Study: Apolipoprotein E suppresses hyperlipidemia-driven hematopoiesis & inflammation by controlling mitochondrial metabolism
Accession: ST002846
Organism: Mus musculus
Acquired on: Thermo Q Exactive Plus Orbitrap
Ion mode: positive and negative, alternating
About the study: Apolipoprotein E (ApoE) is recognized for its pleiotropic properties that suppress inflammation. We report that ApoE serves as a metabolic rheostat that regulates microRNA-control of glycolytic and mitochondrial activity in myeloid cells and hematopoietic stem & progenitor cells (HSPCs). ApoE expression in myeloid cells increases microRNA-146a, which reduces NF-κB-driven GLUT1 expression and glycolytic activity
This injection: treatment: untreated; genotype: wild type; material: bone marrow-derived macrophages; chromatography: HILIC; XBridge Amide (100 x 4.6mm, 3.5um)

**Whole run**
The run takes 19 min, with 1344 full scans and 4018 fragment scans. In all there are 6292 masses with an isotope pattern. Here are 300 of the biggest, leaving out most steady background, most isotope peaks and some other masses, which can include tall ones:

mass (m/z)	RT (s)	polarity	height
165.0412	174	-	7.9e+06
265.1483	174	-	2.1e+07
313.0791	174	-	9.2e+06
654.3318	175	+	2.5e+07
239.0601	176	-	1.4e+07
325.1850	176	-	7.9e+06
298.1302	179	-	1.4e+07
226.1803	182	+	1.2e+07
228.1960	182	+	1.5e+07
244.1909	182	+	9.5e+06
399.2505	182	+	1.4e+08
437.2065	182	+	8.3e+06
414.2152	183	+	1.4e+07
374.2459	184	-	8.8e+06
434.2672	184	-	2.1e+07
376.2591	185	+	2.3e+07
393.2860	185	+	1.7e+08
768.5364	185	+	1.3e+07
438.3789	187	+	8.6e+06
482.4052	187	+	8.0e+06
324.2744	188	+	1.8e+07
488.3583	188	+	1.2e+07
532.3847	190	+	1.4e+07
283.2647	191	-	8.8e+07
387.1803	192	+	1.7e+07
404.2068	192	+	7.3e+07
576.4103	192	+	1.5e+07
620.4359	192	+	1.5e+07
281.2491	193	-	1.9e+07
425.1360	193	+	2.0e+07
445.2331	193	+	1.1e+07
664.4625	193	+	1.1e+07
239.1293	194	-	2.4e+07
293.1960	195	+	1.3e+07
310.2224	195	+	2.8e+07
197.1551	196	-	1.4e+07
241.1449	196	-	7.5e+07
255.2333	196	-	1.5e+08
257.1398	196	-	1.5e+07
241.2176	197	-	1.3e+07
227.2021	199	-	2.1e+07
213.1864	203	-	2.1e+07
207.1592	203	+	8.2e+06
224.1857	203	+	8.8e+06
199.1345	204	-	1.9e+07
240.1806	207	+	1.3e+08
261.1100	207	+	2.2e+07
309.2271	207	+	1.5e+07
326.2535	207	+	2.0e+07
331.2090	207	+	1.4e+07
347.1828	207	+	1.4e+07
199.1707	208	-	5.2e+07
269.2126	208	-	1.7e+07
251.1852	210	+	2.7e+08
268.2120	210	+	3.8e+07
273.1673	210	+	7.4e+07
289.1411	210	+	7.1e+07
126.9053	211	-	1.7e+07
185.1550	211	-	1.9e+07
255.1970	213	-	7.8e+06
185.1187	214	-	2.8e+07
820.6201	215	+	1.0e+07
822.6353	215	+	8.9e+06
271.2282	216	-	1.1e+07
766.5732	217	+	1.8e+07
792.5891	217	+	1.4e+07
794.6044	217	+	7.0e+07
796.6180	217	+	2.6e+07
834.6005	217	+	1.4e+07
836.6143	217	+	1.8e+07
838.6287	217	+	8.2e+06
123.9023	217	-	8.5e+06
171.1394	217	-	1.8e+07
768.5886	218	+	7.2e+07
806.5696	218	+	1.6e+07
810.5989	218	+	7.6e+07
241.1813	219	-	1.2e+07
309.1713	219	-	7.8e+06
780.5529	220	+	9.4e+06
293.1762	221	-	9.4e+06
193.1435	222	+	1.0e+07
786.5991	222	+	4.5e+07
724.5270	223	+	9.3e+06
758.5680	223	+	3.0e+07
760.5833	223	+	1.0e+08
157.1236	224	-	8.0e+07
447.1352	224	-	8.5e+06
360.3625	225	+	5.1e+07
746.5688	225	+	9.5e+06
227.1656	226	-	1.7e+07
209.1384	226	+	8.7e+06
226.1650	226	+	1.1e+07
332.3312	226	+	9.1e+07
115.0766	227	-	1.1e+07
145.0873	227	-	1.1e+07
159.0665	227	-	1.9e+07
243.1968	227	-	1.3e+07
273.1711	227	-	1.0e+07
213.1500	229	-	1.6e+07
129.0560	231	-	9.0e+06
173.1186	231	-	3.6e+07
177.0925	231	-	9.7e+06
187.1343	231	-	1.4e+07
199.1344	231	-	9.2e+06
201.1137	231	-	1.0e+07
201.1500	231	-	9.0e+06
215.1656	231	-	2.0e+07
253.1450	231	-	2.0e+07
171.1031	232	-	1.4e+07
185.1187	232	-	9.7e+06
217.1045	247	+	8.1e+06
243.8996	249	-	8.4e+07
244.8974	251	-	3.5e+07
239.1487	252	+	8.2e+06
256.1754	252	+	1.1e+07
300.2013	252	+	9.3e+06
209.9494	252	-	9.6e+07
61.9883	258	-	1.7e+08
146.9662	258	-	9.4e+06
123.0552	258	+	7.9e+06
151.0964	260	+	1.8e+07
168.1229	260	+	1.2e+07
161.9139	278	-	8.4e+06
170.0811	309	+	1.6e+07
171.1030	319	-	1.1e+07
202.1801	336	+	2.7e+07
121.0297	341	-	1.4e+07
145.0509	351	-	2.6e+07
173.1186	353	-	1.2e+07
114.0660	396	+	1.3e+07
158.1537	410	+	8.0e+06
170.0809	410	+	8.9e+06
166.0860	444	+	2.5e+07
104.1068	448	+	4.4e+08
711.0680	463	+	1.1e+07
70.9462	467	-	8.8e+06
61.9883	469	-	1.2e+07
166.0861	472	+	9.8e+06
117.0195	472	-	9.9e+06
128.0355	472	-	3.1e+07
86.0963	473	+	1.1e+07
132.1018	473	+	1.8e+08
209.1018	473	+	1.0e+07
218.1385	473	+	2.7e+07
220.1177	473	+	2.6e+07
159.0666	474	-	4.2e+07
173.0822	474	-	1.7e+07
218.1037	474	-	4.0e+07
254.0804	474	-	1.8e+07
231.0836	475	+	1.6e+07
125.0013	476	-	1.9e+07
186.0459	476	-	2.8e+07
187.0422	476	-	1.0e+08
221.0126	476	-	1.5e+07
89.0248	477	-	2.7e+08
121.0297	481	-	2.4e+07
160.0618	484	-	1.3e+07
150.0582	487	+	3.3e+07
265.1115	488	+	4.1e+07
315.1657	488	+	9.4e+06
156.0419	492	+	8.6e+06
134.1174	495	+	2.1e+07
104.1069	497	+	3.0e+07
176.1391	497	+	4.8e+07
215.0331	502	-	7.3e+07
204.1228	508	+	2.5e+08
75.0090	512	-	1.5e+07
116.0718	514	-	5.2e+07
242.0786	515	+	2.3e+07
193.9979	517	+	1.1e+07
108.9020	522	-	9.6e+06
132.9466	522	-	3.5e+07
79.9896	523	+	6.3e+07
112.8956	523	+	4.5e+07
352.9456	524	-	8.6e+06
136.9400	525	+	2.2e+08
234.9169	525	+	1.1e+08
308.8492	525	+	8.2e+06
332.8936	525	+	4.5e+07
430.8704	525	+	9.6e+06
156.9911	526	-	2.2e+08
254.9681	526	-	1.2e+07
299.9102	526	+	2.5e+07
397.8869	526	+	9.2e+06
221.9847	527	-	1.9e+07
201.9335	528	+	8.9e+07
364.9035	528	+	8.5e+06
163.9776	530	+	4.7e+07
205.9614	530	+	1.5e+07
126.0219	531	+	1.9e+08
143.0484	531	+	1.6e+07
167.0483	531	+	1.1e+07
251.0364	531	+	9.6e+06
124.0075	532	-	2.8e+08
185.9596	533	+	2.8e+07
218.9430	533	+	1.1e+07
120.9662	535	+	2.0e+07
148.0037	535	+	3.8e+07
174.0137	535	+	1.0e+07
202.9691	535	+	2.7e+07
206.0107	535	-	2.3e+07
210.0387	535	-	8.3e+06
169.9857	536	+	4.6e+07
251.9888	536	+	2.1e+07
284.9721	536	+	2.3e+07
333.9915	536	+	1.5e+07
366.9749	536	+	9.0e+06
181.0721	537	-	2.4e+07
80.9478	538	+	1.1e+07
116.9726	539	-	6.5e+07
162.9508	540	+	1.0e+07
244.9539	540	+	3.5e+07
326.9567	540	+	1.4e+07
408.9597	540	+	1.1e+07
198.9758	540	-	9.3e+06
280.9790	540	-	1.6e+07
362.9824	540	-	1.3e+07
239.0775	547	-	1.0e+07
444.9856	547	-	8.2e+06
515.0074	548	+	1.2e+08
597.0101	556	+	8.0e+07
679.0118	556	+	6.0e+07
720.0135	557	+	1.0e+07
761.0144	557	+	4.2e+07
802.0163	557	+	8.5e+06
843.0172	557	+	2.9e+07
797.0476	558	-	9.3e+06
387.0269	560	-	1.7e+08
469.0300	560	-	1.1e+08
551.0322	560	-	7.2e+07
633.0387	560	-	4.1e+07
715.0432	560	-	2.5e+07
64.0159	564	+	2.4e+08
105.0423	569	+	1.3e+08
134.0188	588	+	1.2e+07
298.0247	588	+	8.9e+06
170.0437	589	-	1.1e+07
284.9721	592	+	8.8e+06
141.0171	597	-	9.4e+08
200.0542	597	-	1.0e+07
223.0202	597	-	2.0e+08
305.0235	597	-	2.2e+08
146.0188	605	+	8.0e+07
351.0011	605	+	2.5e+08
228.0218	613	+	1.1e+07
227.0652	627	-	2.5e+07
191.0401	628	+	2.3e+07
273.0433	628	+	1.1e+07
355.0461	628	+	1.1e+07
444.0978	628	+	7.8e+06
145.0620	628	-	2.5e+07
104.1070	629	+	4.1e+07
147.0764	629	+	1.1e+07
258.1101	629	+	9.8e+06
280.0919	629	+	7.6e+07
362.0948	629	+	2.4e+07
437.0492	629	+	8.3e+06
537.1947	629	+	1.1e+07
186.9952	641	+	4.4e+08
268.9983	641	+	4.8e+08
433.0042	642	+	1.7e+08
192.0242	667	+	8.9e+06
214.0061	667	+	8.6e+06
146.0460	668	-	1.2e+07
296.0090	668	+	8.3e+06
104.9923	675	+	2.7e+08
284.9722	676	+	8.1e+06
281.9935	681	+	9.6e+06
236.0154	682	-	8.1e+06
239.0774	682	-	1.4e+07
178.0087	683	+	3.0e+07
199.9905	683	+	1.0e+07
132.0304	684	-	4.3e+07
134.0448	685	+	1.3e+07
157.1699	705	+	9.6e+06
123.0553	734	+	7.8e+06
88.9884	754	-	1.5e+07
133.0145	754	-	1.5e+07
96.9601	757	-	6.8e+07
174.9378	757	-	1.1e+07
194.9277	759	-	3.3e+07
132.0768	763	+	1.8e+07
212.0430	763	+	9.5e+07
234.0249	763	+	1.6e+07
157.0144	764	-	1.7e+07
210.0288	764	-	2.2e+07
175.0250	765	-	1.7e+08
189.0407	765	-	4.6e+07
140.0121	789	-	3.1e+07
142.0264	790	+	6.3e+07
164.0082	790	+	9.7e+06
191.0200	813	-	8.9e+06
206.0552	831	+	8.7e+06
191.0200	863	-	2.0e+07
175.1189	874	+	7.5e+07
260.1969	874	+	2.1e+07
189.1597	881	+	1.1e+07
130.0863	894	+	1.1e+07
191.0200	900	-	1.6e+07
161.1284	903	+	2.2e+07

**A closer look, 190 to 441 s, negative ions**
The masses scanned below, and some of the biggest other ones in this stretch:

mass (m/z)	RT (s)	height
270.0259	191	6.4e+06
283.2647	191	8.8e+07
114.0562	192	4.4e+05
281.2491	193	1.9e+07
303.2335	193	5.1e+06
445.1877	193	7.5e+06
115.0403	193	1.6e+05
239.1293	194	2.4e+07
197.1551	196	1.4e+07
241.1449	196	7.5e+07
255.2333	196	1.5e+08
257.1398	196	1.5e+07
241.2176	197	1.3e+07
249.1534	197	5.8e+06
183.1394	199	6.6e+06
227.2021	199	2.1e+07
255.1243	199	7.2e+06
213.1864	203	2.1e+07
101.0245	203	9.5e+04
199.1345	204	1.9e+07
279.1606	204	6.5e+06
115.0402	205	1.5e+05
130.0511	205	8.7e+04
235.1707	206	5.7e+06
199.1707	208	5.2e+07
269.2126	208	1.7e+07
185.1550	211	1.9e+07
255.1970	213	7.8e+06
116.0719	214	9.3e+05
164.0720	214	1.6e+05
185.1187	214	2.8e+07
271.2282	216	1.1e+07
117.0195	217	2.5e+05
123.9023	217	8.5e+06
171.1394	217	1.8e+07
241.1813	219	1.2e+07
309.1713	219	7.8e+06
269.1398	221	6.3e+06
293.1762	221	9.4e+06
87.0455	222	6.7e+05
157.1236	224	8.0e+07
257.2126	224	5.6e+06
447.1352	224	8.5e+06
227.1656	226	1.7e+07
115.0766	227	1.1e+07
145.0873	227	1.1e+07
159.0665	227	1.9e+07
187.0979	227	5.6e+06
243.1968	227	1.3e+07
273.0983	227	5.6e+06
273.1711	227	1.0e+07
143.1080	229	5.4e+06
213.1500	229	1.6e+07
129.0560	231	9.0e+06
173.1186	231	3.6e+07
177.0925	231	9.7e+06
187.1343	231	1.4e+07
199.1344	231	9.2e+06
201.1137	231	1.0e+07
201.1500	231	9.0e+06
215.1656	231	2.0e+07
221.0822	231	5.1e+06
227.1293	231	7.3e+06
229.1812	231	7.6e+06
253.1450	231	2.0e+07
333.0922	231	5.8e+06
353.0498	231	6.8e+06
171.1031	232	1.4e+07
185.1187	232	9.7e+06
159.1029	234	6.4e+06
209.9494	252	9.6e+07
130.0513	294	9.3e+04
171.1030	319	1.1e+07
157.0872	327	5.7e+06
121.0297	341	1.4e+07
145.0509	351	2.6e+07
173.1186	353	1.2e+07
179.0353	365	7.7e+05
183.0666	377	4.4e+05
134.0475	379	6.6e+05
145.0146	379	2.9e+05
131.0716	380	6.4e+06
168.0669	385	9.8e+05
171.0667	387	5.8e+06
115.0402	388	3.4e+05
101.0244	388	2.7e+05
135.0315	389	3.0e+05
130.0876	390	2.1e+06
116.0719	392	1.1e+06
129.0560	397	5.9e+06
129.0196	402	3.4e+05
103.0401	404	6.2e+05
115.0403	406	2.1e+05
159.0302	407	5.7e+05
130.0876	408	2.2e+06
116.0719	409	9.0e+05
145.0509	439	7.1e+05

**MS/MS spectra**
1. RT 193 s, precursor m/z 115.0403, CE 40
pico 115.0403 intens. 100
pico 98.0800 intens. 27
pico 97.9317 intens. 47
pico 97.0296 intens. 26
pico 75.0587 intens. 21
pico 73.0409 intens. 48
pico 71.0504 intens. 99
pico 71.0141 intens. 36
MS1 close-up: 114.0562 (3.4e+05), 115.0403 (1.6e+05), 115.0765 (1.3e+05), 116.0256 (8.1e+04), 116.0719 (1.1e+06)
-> Likely formula C5H8O3 ([M-H]-, ion C5H7O3-).
Chance of each structure for C5H8O3 [M-H]-:
- Levulinic acid, CC(=O)CCC(=O)O, p=0.30
- 2-Oxopentanoic acid, CCCC(=O)C(=O)O, p=0.03
- none of these, p=0.67
Annotated peaks:
- m/z 71.0141 C3H3O2-
- m/z 71.0504 C4H7O-
- m/z 97.0296 C5H5O2-
- m/z 115.0403 precursor

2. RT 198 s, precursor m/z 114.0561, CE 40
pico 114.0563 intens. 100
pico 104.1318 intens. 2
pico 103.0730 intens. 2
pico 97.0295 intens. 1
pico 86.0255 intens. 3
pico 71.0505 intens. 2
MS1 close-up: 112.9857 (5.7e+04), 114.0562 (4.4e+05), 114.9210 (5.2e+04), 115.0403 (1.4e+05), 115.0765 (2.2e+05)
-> Likely formula C5H9NO2 ([M-H]-, ion C5H8NO2-).
Chance of each structure for C5H9NO2 [M-H]-:
- Allylglycine, C=CCC(N)C(=O)O, p=0.22
- none of these, p=0.78
Annotated peaks:
- m/z 71.0505 C4H7O-
- m/z 86.0255 C3H4NO2-
- m/z 97.0295 C5H5O2-
- m/z 114.0563 precursor

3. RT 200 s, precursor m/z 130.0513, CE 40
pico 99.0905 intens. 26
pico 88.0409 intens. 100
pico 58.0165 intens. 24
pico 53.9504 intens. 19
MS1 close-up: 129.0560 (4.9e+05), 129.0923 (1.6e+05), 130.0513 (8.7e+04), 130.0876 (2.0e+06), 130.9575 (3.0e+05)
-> Ion formula C5H8NO3-; adduct and structure open.
Annotated peaks:
- m/z 88.0409 C3H6NO2-

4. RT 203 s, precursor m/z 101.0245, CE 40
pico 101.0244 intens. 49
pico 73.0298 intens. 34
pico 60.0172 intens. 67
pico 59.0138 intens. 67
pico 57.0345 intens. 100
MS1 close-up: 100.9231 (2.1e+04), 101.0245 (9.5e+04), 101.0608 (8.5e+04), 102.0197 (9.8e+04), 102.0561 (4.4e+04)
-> Ion formula C4H5O3-; adduct and structure open.
Annotated peaks:
- m/z 57.0345 C3H5O-
- m/z 59.0138 C2H3O2-
- m/z 73.0298 C3H5O2-
- m/z 101.0244 precursor

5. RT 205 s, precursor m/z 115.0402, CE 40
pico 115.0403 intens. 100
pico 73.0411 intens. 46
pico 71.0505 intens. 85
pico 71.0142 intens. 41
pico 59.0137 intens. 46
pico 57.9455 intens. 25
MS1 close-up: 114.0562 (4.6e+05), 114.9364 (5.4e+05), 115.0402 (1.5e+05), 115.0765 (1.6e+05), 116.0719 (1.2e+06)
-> Likely formula C5H8O3 ([M-H]-, ion C5H7O3-).
Chance of each structure for C5H8O3 [M-H]-:
- 5-oxopentanoate, O=CCCCC(=O)O, p=0.11
- Levulinic acid, CC(=O)CCC(=O)O, p=0.10
- 5-hydroxypent-4-enoic acid, O=C(O)CCC=CO (in silico), p=0.07
- none of these, p=0.72
Annotated peaks:
- m/z 59.0137 C2H3O2-
- m/z 71.0142 C3H3O2-
- m/z 71.0505 C4H7O-
- m/z 115.0403 precursor

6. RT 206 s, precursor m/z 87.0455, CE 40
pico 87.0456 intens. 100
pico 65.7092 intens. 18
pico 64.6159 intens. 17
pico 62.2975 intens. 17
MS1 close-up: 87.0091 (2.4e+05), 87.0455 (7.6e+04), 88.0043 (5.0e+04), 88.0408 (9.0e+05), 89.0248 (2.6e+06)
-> Best ion formula, uncertain: C4H7O2-. May be an in-source fragment. The spectrum may be mixed.

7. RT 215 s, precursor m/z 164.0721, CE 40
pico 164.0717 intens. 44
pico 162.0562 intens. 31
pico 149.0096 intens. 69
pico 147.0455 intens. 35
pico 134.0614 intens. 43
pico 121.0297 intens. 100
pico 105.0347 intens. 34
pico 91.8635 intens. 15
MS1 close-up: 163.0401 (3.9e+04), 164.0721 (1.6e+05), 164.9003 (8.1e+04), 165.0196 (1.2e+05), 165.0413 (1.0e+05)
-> Likely formula C9H11NO2 ([M-H]-, ion C9H10NO2-).
Chance of each structure for C9H11NO2 [M-H]-:
- N-(2-Hydroxyethyl)benzamide, O=C(NCCO)c1ccccc1, p=0.36
- Phenylalanine, NC(Cc1ccccc1)C(=O)O, p=0.05
- none of these, p=0.59
Annotated peaks:
- m/z 105.0347 C7H5O-
- m/z 121.0297 C7H5O2-
- m/z 134.0614 C8H8NO-
- m/z 147.0455 C9H7O2-
- m/z 164.0717 precursor

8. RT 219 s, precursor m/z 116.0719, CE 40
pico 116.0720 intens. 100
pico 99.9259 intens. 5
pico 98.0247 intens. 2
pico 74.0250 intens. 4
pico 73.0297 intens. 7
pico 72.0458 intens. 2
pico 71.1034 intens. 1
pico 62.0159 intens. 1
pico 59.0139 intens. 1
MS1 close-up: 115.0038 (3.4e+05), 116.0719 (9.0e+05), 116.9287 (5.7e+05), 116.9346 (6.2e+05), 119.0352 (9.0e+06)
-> Ion formula C5H10NO2-; adduct and structure open.
Annotated peaks:
- m/z 59.0139 C2H3O2-
- m/z 72.0458 C3H6NO-
- m/z 73.0297 C3H5O2-
- m/z 74.0250 C2H4NO2-
- m/z 116.0720 precursor

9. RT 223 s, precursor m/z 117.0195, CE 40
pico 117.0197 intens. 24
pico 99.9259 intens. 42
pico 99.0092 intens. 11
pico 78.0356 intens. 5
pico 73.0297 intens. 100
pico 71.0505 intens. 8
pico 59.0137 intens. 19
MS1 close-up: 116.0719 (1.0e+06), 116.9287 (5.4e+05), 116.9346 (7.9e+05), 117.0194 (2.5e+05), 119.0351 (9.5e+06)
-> Ion formula C4H5O4-; adduct and structure open.
Annotated peaks:
- m/z 59.0137 C2H3O2-
- m/z 73.0297 C3H5O2-
- m/z 99.0092 C4H3O3-
- m/z 117.0197 precursor

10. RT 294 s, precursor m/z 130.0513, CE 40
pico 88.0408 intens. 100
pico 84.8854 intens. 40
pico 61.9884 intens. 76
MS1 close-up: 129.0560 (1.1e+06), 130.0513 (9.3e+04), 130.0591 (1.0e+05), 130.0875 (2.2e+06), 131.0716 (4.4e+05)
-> Best ion formula, uncertain: C5H8NO3-. The spectrum may be mixed.
Annotated peaks:
- m/z 88.0408 C3H6NO2-

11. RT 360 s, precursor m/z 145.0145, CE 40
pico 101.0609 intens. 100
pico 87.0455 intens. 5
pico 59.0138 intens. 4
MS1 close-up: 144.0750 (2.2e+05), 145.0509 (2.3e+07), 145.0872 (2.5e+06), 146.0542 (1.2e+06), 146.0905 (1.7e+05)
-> Ion formula C5H5O5-; adduct and structure open. Some main peaks are unassigned, so the spectrum may be mixed. The spectrum may be mixed.

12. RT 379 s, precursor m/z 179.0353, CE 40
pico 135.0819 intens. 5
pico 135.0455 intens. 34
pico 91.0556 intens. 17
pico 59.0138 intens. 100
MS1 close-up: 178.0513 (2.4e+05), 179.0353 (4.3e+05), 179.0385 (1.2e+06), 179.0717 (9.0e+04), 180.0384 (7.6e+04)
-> Likely formula C9H8O4 ([M-H]-, ion C9H7O4-).
Chance of each structure for C9H8O4 [M-H]-:
- Aspirin, CC(=O)Oc1ccccc1C(=O)O, p=0.50
- Phenylmalonic acid, O=C(O)C(C(=O)O)c1ccccc1, p=0.22
- 4-acetoxybenzoic acid, CC(=O)Oc1ccc(C(=O)O)cc1, p=0.04
- none of these, p=0.24
Annotated peaks:
- m/z 59.0138 C2H3O2-
- m/z 91.0556 C7H7-
- m/z 135.0455 C8H7O2-

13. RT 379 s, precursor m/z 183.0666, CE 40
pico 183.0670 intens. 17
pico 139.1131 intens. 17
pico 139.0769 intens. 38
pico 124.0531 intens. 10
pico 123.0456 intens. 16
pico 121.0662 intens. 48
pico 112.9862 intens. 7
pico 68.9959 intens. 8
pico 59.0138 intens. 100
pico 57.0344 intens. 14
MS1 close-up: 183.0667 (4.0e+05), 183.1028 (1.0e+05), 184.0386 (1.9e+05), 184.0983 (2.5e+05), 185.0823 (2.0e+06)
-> Ion formula C9H11O4-; adduct and structure open.
Annotated peaks:
- m/z 57.0344 C3H5O-
- m/z 59.0138 C2H3O2-
- m/z 121.0662 C8H9O-
- m/z 123.0456 C7H7O2-
- m/z 124.0531 C7H8O2-•
- m/z 139.0769 C8H11O2-
- m/z 183.0670 precursor

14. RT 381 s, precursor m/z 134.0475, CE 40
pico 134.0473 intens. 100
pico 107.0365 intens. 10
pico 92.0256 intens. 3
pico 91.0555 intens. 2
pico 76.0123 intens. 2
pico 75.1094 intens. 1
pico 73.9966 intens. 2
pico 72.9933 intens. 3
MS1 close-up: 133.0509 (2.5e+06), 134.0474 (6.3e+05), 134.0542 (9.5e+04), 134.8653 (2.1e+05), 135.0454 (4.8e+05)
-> Ion formula C5H4N5-; adduct and structure open.
Annotated peaks:
- m/z 92.0256 C4H2N3-
- m/z 107.0365 C4H3N4-
- m/z 134.0473 precursor

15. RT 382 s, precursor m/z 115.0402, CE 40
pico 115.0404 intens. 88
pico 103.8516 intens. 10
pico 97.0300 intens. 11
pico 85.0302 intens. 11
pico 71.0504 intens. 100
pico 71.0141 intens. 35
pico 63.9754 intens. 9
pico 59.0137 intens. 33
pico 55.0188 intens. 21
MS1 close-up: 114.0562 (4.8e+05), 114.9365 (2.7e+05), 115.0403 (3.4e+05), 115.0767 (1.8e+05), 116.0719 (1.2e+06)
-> Ion formula C5H7O3-; adduct and structure open.
Annotated peaks:
- m/z 55.0188 C3H3O-
- m/z 59.0137 C2H3O2-
- m/z 71.0141 C3H3O2-
- m/z 71.0504 C4H7O-
- m/z 85.0302 C4H5O2-
- m/z 97.0300 C5H5O2-
- m/z 115.0404 precursor

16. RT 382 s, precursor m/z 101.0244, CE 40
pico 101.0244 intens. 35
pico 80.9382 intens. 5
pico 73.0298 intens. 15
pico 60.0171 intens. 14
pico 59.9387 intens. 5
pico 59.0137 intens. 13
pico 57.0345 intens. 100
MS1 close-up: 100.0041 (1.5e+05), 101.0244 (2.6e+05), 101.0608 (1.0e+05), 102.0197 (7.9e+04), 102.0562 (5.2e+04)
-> Ion formula C4H5O3-; adduct and structure open.
Annotated peaks:
- m/z 57.0345 C3H5O-
- m/z 59.0137 C2H3O2-
- m/z 73.0298 C3H5O2-
- m/z 101.0244 precursor

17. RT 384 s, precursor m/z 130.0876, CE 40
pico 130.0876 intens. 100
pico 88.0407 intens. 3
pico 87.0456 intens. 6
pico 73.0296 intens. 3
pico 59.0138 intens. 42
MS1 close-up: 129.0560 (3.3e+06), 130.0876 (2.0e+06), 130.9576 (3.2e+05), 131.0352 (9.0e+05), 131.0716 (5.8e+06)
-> Ion formula C6H12NO2-; adduct and structure open.
Annotated peaks:
- m/z 59.0138 C2H3O2-
- m/z 73.0296 C3H5O2-
- m/z 87.0456 C4H7O2-
- m/z 88.0407 C3H6NO2-
- m/z 130.0876 precursor

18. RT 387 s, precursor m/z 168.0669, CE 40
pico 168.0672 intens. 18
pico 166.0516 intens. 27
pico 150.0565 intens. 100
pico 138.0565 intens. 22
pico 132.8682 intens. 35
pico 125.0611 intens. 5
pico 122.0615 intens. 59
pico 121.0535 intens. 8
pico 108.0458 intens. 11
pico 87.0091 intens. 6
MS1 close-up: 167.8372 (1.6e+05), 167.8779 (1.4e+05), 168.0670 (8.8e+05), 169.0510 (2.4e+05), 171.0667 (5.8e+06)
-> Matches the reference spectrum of pyridoxine. Formula C8H11NO3, ion [M-H]-, structure Cc1ncc(CO)c(CO)c1O.
Annotated peaks:
- m/z 108.0458 C6H6NO-
- m/z 122.0615 C7H8NO-
- m/z 138.0565 C7H8NO2-
- m/z 150.0565 C8H8NO2-
- m/z 168.0672 precursor

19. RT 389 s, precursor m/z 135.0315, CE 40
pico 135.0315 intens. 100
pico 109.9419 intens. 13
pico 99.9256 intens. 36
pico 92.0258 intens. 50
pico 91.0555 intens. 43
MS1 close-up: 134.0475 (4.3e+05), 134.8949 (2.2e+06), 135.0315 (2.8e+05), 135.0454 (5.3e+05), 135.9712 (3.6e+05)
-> Ion formula C5H3N4O-; adduct and structure open. The spectrum may be mixed.

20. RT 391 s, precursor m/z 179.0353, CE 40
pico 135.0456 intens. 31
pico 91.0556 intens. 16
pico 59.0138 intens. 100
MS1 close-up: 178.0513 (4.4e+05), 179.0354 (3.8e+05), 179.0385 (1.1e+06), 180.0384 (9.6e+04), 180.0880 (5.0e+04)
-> Likely formula C9H8O4 ([M-H]-, ion C9H7O4-).
Chance of each structure for C9H8O4 [M-H]-:
- Aspirin, CC(=O)Oc1ccccc1C(=O)O, p=0.50
- Phenylmalonic acid, O=C(O)C(C(=O)O)c1ccccc1, p=0.22
- 4-acetoxybenzoic acid, CC(=O)Oc1ccc(C(=O)O)cc1, p=0.04
- none of these, p=0.24
Annotated peaks:
- m/z 59.0138 C2H3O2-
- m/z 91.0556 C7H7-
- m/z 135.0456 C8H7O2-

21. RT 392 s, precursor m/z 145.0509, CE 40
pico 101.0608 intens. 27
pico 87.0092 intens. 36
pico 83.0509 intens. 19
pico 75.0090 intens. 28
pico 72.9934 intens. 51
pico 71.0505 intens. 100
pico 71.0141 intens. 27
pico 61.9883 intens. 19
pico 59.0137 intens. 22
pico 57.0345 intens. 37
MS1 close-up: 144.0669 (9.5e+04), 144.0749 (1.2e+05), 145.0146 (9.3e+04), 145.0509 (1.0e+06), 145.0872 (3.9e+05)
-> Ion formula C6H9O4-; adduct and structure open.
Annotated peaks:
- m/z 57.0345 C3H5O-
- m/z 59.0137 C2H3O2-
- m/z 71.0141 C3H3O2-
- m/z 71.0505 C4H7O-
- m/z 72.9934 C2HO3-
- m/z 75.0090 C2H3O3-
- m/z 83.0509 C5H7O-
- m/z 87.0092 C3H3O3-
- m/z 101.0608 C5H9O2-

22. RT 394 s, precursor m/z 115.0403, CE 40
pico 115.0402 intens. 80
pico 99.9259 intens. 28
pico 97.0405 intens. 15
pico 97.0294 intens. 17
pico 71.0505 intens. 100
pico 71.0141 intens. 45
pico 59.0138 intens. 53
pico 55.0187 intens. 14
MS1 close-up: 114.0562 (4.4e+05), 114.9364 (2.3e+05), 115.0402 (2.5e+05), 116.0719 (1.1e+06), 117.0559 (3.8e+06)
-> Ion formula C5H7O3-; adduct and structure open.
Annotated peaks:
- m/z 55.0187 C3H3O-
- m/z 59.0138 C2H3O2-
- m/z 71.0141 C3H3O2-
- m/z 71.0505 C4H7O-
- m/z 97.0294 C5H5O2-
- m/z 115.0402 precursor

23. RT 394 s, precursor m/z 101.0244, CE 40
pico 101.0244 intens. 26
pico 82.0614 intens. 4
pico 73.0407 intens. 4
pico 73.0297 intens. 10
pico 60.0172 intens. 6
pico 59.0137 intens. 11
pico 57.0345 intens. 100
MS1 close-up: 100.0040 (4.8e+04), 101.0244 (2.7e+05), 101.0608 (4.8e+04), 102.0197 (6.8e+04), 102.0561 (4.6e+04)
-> Ion formula C4H5O3-; adduct and structure open.
Annotated peaks:
- m/z 57.0345 C3H5O-
- m/z 59.0137 C2H3O2-
- m/z 73.0297 C3H5O2-
- m/z 101.0244 precursor

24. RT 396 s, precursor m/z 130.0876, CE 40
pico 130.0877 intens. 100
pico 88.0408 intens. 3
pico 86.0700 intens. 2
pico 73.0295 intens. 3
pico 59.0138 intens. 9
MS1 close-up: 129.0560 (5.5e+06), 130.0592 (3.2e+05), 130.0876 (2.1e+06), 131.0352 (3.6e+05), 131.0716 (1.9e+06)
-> Ion formula C6H12NO2-; adduct and structure open.
Annotated peaks:
- m/z 59.0138 C2H3O2-
- m/z 73.0295 C3H5O2-
- m/z 88.0408 C3H6NO2-
- m/z 130.0877 precursor

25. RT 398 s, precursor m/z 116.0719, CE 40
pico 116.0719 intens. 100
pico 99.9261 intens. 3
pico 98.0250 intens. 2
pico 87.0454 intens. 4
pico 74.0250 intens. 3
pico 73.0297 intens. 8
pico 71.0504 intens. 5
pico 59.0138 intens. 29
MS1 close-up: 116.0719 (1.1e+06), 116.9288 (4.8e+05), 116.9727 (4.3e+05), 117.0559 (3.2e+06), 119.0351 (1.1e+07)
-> Ion formula C5H10NO2-; adduct and structure open.
Annotated peaks:
- m/z 59.0138 C2H3O2-
- m/z 71.0504 C4H7O-
- m/z 73.0297 C3H5O2-
- m/z 74.0250 C2H4NO2-
- m/z 87.0454 C4H7O2-
- m/z 116.0719 precursor

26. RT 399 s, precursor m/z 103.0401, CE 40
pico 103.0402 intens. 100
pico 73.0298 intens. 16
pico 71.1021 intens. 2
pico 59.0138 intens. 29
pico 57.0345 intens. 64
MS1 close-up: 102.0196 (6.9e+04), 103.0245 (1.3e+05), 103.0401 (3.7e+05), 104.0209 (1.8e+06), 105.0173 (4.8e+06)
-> Ion formula C4H7O3-; adduct and structure open.
Annotated peaks:
- m/z 57.0345 C3H5O-
- m/z 59.0138 C2H3O2-
- m/z 73.0298 C3H5O2-
- m/z 103.0402 precursor

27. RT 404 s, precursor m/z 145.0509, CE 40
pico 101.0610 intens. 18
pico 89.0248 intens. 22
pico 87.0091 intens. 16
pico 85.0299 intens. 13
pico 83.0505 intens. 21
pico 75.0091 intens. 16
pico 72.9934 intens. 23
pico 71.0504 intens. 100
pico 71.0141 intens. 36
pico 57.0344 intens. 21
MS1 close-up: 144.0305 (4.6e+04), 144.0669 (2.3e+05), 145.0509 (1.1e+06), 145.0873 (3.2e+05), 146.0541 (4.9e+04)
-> Ion formula C6H9O4-; adduct and structure open.
Annotated peaks:
- m/z 57.0344 C3H5O-
- m/z 71.0141 C3H3O2-
- m/z 71.0504 C4H7O-
- m/z 72.9934 C2HO3-
- m/z 75.0091 C2H3O3-
- m/z 83.0505 C5H7O-
- m/z 85.0299 C4H5O2-
- m/z 87.0091 C3H3O3-
- m/z 89.0248 C3H5O3-
- m/z 101.0610 C5H9O2-

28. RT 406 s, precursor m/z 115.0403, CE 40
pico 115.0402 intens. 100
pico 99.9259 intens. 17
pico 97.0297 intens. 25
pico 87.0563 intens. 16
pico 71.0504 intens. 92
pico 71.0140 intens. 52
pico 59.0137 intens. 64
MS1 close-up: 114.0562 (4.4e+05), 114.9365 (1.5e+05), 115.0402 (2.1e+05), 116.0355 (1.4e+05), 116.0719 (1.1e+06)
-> Likely formula C5H8O3 ([M-H]-, ion C5H7O3-).
Chance of each structure for C5H8O3 [M-H]-:
- 5-oxopentanoate, O=CCCCC(=O)O, p=0.28
- 6-hydroxyoxan-2-one, O=C1CCCC(O)O1, p=0.03
- none of these, p=0.69
Annotated peaks:
- m/z 59.0137 C2H3O2-
- m/z 71.0140 C3H3O2-
- m/z 71.0504 C4H7O-
- m/z 97.0297 C5H5O2-
- m/z 115.0402 precursor

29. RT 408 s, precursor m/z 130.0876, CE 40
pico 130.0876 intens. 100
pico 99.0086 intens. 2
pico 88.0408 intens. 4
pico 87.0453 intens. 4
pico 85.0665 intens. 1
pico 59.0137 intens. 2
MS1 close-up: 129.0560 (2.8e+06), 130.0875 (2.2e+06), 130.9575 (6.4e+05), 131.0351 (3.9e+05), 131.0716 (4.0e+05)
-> Ion formula C6H12NO2-; adduct and structure open.
Annotated peaks:
- m/z 59.0137 C2H3O2-
- m/z 85.0665 C5H9O-
- m/z 87.0453 C4H7O2-
- m/z 88.0408 C3H6NO2-
- m/z 130.0876 precursor

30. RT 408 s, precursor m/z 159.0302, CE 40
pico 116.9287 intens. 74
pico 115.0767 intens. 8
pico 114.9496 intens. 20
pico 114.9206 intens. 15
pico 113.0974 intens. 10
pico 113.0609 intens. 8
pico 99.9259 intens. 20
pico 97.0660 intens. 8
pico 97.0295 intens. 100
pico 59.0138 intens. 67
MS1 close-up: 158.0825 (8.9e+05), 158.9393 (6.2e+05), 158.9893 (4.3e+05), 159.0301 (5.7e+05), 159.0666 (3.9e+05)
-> Ion formula C6H7O5-; adduct and structure open.
Annotated peaks:
- m/z 59.0138 C2H3O2-
- m/z 97.0295 C5H5O2-

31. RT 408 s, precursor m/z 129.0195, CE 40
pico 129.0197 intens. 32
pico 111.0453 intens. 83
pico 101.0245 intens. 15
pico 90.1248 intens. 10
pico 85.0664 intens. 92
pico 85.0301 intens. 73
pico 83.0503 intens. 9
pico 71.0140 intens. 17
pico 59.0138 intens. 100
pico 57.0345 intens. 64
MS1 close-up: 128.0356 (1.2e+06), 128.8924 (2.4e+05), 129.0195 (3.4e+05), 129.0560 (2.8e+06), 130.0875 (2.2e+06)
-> Likely formula C5H6O4 ([M-H]-, ion C5H5O4-).
Chance of each structure for C5H6O4 [M-H]-:
- Itaconic acid, C=C(CC(=O)O)C(=O)O, p=0.46
- Acetylpyruvic acid, CC(=O)CC(=O)C(=O)O, p=0.09
- 3-hydroxy-3-methyloxolane-2,5-dione, CC1(O)CC(=O)OC1=O, p=0.04
- O=C1CCC(C(=O)O)O1, p=0.04
- none of these, p=0.37
Annotated peaks:
- m/z 57.0345 C3H5O-
- m/z 59.0138 C2H3O2-
- m/z 71.0140 C3H3O2-
- m/z 85.0301 C4H5O2-
- m/z 101.0245 C4H5O3-
- m/z 129.0197 precursor

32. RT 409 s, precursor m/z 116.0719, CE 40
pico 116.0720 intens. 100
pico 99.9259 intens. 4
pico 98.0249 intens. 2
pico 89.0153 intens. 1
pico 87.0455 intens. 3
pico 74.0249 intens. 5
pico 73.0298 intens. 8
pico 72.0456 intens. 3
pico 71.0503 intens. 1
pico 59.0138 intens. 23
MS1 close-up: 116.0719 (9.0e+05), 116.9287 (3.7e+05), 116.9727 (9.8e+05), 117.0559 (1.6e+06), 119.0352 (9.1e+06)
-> Ion formula C5H10NO2-; adduct and structure open.
Annotated peaks:
- m/z 59.0138 C2H3O2-
- m/z 71.0503 C4H7O-
- m/z 72.0456 C3H6NO-
- m/z 73.0298 C3H5O2-
- m/z 74.0249 C2H4NO2-
- m/z 87.0455 C4H7O2-
- m/z 116.0720 precursor

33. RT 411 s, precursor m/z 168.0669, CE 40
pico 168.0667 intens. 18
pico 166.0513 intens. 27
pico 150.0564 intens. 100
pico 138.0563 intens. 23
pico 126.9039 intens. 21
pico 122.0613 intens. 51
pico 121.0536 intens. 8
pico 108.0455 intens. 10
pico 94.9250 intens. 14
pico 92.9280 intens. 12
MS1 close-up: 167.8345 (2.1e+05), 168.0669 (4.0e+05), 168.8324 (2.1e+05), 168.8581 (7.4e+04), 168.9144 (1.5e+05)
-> Putatively pyridoxine (C8H11NO3, [M-H]-): Cc1ncc(CO)c(CO)c1O.
Annotated peaks:
- m/z 108.0455 C6H6NO-
- m/z 122.0613 C7H8NO-
- m/z 138.0563 C7H8NO2-
- m/z 150.0564 C8H8NO2-
- m/z 168.0667 precursor

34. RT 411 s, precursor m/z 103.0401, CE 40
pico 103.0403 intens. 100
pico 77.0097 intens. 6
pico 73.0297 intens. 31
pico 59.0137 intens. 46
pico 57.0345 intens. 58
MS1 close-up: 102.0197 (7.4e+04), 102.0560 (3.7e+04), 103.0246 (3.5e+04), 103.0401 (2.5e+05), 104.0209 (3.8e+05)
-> Ion formula C4H7O3-; adduct and structure open.
Annotated peaks:
- m/z 57.0345 C3H5O-
- m/z 59.0137 C2H3O2-
- m/z 73.0297 C3H5O2-
- m/z 103.0403 precursor

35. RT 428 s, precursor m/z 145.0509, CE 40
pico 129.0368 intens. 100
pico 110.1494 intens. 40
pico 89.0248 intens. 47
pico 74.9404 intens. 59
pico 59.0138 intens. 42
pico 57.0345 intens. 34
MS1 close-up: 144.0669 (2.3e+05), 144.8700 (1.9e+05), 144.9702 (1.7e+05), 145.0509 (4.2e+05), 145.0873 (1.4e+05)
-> Ion formula C6H9O4-; adduct and structure open. Some main peaks are unassigned, so the spectrum may be mixed. The spectrum may be mixed.

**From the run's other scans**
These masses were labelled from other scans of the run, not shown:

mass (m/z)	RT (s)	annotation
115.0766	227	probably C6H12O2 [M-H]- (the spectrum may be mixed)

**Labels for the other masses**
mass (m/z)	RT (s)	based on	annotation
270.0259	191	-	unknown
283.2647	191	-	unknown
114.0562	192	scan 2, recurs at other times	probably C5H9NO2 [M-H]- (perhaps background, or a peak's tail)
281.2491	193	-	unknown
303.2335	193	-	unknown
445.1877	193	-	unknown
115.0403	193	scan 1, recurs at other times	probably C5H8O3 [M-H]- (perhaps background, or a peak's tail)
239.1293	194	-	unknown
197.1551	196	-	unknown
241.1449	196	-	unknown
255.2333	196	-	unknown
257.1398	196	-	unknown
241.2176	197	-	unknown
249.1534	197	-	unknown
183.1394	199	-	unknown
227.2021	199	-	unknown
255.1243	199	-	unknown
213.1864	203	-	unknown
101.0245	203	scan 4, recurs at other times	C4H5O3- (perhaps background, or a peak's tail)
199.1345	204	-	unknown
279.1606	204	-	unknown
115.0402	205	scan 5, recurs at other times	probably C5H8O3 [M-H]- (perhaps background, or a peak's tail)
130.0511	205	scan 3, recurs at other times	C5H8NO3- (perhaps background, or a peak's tail)
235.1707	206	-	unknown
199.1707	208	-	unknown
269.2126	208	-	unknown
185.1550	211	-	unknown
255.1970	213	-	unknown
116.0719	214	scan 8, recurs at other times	C5H10NO2- (perhaps background, or a peak's tail)
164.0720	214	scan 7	probably C9H11NO2 [M-H]-
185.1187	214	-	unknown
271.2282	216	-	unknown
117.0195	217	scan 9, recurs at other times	C4H5O4- (perhaps background, or a peak's tail)
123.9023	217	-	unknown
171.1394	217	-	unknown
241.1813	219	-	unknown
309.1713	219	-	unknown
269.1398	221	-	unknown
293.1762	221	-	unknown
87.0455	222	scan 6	tentatively C4H7O2- (the spectrum may be mixed)
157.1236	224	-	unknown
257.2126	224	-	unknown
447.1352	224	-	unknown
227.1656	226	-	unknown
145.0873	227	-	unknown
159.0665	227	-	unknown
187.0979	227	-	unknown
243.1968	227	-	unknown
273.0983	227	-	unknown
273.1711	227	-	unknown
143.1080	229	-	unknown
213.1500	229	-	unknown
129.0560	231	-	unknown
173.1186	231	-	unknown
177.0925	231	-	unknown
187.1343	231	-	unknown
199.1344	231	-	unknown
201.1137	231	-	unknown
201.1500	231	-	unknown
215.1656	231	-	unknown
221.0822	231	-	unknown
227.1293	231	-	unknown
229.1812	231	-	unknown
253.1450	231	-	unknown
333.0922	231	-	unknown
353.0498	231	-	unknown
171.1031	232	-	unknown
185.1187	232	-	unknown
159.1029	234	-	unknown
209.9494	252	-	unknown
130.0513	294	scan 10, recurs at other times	tentatively C5H8NO3- (the spectrum may be mixed) (perhaps background, or a peak's tail)
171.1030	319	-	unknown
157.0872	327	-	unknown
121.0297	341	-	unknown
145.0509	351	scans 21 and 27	C6H9O4-
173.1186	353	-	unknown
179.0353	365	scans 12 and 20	probably C9H8O4 [M-H]-
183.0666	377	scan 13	C9H11O4-
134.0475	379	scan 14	C5H4N5-
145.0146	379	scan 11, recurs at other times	probably C5H5O5- (the spectrum may be mixed) (perhaps background, or a peak's tail)
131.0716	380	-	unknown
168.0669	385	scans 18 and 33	putatively pyridoxine, C8H11NO3 [M-H]-
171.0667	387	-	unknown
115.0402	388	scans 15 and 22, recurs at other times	C5H7O3- (perhaps background, or a peak's tail)
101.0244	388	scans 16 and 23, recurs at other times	C4H5O3- (perhaps background, or a peak's tail)
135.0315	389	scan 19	probably C5H3N4O- (the spectrum may be mixed)
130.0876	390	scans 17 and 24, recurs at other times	C6H12NO2- (perhaps background, or a peak's tail)
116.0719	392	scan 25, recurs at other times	C5H10NO2- (perhaps background, or a peak's tail)
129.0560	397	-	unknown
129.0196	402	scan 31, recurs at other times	probably C5H6O4 [M-H]- (perhaps background, or a peak's tail)
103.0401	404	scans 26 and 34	C4H7O3-
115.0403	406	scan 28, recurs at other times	probably C5H8O3 [M-H]- (perhaps background, or a peak's tail)
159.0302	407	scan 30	C6H7O5-
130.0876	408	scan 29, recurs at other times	C6H12NO2- (perhaps background, or a peak's tail)
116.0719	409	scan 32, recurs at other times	C5H10NO2- (perhaps background, or a peak's tail)
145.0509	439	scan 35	probably C6H9O4- (the spectrum may be mixed)